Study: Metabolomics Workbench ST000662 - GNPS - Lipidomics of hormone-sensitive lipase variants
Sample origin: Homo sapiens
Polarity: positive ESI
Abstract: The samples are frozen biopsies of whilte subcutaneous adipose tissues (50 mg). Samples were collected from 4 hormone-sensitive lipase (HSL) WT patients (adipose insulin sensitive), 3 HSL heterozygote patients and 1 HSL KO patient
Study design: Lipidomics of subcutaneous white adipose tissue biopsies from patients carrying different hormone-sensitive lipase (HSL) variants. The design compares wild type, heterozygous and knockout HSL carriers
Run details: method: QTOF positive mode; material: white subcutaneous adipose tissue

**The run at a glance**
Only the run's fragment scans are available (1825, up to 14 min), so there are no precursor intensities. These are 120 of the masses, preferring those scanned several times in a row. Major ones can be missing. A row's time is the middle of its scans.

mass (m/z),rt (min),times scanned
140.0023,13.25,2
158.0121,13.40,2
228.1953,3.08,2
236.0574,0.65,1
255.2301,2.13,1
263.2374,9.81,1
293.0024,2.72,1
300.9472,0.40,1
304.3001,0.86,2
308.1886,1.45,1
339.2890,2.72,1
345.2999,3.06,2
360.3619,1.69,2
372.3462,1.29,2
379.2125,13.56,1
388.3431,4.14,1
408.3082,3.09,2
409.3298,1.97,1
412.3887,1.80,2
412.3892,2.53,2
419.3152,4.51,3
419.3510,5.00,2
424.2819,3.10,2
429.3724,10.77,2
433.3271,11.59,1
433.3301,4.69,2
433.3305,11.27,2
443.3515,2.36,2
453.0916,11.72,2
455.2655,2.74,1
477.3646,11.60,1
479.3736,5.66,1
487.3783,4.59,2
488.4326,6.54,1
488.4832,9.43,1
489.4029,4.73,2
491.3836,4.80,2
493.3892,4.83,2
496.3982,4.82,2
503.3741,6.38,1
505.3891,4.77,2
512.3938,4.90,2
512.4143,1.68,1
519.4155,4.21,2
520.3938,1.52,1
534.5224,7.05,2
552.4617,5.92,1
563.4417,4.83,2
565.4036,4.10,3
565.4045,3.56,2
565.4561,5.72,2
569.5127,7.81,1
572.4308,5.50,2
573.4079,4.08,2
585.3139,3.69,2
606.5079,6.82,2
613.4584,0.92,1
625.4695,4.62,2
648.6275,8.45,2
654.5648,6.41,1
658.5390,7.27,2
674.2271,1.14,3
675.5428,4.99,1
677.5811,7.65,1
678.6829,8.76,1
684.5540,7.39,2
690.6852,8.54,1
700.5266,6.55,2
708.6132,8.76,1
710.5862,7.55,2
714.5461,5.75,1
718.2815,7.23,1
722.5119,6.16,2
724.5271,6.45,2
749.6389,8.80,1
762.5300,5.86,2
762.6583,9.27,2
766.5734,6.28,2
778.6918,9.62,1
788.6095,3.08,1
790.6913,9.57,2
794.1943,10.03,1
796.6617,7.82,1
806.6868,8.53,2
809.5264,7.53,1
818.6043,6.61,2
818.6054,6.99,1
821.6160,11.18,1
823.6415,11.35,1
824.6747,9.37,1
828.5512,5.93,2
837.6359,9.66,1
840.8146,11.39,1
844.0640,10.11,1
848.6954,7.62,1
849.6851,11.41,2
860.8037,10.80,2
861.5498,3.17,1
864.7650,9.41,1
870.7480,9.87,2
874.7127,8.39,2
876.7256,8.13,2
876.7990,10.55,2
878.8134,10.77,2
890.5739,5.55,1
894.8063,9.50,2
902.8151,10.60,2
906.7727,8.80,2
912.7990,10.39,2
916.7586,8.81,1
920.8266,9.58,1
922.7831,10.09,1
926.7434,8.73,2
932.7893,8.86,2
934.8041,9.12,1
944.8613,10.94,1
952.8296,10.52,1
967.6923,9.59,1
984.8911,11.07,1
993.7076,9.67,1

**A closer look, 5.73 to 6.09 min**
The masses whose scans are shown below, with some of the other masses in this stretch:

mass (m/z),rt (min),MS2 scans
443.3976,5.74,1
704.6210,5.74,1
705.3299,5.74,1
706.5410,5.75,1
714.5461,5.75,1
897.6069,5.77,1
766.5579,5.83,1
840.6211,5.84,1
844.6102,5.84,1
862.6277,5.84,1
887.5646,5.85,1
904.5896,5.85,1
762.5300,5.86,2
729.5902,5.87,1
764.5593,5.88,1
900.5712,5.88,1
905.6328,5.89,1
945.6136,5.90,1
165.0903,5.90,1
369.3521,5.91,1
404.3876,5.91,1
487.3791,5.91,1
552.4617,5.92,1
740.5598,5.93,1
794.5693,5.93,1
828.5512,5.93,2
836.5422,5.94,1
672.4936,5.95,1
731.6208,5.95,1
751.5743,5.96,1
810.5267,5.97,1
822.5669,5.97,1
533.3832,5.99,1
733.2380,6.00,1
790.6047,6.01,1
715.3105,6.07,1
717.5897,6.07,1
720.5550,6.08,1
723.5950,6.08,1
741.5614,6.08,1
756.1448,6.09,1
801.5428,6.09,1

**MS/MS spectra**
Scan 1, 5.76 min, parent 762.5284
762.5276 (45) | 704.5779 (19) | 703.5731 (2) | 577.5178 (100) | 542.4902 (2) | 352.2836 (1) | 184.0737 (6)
phosphatidylserine; PS 34:1; C40H76NO10P; [M+H]+. Sum composition; the individual chains are not resolved.

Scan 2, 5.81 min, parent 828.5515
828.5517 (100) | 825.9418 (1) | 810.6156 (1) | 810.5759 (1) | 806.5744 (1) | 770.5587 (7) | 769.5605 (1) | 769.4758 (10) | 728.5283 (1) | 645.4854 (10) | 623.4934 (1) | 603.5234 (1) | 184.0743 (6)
C46H80NNaO8P+; most likely C46H80NO8P as [M+Na]+. No structure assigned. Estimated probability 0.90.

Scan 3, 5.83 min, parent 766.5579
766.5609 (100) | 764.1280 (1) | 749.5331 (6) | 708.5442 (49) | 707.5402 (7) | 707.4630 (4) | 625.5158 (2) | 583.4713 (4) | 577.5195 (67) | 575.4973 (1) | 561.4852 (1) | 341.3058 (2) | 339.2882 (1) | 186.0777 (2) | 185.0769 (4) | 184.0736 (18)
Tentative composition C40H81NO10P+. Estimated probability 0.81. Likely class: Glycerophospholipids.

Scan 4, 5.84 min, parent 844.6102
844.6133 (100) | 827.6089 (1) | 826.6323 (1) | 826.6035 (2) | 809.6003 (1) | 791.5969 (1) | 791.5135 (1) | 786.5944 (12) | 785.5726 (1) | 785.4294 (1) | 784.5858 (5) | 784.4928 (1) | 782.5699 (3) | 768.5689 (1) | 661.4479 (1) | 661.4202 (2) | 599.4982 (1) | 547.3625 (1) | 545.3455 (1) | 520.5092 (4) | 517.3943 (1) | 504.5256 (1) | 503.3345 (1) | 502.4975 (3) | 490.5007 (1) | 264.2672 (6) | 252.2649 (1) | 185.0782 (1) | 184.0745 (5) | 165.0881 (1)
Mass differences fit H2O to 826.6035, C12H20O10 to 520.5092.

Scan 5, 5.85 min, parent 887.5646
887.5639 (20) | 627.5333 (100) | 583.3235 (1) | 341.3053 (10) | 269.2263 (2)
C47H84O13P+; most likely C47H83O13P as [M+H]+. No structure assigned. Estimated probability 1.00.

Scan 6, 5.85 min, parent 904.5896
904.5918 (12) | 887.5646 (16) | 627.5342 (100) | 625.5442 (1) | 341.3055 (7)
Comes out with scan 5, and together they fit one molecule, C47H83O13P, as [M+H]+ there and [M+NH4]+ here. That would make the ion C47H87NO13P+.

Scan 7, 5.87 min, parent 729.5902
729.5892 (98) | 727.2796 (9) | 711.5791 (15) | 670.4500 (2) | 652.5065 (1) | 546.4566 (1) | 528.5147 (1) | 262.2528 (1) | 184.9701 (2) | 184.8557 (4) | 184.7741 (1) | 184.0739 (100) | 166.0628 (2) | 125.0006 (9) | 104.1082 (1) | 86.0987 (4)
Lipid: SM 36:2;O2 (C41H81N2O6P, [M+H]+).

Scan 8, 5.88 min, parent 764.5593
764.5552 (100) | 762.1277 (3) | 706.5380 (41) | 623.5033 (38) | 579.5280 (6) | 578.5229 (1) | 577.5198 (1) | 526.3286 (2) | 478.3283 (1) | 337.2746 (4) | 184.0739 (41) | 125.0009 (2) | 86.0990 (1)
[M+H]+ of PC O-36:6, C44H78NO7P (rule-based lipid annotation). Only the total of carbons and double bonds is known.

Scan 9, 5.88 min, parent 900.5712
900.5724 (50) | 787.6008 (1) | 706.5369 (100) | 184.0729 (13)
Tentative composition C49H84NNaO10P+. Another ion of the same compound would help confirm this.

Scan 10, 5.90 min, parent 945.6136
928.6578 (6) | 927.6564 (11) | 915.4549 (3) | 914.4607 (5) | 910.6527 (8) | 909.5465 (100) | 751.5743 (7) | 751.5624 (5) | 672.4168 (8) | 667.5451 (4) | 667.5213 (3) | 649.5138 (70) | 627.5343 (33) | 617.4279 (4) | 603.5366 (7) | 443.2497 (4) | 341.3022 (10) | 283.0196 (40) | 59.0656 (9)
Composition C49H90N2O13P+; not identified further. Another ion of the same compound would help confirm this. Estimated probability 0.96.

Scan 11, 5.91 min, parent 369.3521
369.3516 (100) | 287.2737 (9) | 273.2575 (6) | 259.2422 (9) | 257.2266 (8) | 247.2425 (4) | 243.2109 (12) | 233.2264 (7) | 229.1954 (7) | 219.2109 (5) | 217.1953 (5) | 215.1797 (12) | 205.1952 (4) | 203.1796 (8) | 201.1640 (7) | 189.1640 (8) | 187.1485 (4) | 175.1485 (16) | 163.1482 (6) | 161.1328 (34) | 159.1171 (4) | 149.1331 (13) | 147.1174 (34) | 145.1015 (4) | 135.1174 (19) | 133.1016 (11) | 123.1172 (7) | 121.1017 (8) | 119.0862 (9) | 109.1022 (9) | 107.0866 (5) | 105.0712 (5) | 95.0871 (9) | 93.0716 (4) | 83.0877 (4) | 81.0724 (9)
Composition C27H45+; not identified further. Estimated probability 1.00. Likely class: Steroids and steroid derivatives.

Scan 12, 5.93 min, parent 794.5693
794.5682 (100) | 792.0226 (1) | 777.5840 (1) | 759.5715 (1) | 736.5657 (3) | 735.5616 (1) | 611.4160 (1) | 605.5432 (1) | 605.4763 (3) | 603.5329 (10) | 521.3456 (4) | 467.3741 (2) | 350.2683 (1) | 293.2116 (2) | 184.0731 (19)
Tentative composition C45H81NO8P+. Estimated probability 0.73.

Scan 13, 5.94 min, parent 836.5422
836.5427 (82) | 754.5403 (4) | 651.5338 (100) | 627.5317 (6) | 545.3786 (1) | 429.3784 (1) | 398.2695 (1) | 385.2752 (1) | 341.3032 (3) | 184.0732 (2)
[M+H]+ of PS 40:6, C46H78NO10P (rule-based lipid annotation). Only the total of carbons and double bonds is known.

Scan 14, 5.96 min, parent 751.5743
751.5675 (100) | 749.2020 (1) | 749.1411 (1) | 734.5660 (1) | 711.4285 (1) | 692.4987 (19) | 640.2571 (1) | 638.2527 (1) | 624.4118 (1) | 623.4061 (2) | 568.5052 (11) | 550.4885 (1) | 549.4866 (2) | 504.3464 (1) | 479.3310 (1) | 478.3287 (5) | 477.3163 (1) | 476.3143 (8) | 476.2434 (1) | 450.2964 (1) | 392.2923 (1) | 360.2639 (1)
Formula candidates: C43H80N2O6P+, score 0.18.

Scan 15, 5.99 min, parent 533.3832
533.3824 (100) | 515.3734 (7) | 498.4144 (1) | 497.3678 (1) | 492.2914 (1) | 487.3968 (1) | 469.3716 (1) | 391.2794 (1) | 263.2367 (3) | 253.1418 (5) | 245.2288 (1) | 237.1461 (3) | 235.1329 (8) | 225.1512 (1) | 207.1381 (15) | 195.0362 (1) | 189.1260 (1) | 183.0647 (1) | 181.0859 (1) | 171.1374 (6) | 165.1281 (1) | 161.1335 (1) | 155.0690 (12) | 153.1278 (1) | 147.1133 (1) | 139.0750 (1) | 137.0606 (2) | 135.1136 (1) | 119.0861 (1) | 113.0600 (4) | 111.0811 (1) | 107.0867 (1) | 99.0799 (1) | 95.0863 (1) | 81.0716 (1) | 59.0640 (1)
Composition C32H53O6+; not identified further. Estimated probability 0.96.

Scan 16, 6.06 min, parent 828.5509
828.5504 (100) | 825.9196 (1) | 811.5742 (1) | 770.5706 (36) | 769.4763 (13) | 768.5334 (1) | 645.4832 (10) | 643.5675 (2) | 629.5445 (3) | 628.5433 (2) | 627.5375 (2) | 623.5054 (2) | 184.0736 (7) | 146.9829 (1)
Composition C46H80NNaO8P+; not identified further.

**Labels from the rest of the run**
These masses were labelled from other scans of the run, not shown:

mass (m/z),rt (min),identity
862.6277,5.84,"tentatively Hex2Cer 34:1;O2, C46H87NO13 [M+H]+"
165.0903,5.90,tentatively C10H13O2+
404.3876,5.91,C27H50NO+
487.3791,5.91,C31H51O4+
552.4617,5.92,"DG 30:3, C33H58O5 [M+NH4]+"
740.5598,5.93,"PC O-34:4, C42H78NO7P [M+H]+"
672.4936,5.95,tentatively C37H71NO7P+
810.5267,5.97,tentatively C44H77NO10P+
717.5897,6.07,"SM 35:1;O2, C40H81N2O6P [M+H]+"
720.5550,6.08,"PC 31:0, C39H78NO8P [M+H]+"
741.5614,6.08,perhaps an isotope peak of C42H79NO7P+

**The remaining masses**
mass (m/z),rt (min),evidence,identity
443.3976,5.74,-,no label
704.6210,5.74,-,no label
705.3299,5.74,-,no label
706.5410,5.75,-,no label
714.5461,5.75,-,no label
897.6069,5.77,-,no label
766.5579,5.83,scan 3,tentatively C40H81NO10P+
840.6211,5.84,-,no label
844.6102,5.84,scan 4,no label
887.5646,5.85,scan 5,probably C47H83O13P [M+H]+
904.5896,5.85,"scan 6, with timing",probably [M+NH4]+ of the molecule that gives 887.5646 (C47H83O13P)
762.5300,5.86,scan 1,"PS 34:1, C40H76NO10P [M+H]+"
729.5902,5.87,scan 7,"SM 36:2;O2, C41H81N2O6P [M+H]+"
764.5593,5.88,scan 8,"PC O-36:6, C44H78NO7P [M+H]+"
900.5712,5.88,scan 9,tentatively C49H84NNaO10P+
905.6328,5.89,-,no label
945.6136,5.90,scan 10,probably C49H90N2O13P+
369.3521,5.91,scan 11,C27H45+
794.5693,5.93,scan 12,tentatively C45H81NO8P+
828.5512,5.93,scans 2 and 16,probably C46H80NO8P [M+Na]+
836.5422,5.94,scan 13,"PS 40:6, C46H78NO10P [M+H]+"
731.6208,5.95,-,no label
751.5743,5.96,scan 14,no label
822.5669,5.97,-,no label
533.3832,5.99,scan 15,C32H53O6+
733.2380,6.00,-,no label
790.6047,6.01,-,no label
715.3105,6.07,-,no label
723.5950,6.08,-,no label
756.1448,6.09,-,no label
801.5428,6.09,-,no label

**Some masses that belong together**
- At 5.85 min, 2 masses probably come from one molecule, C47H83O13P: 887.5646 [M+H]+ and 904.5896 [M+NH4]+.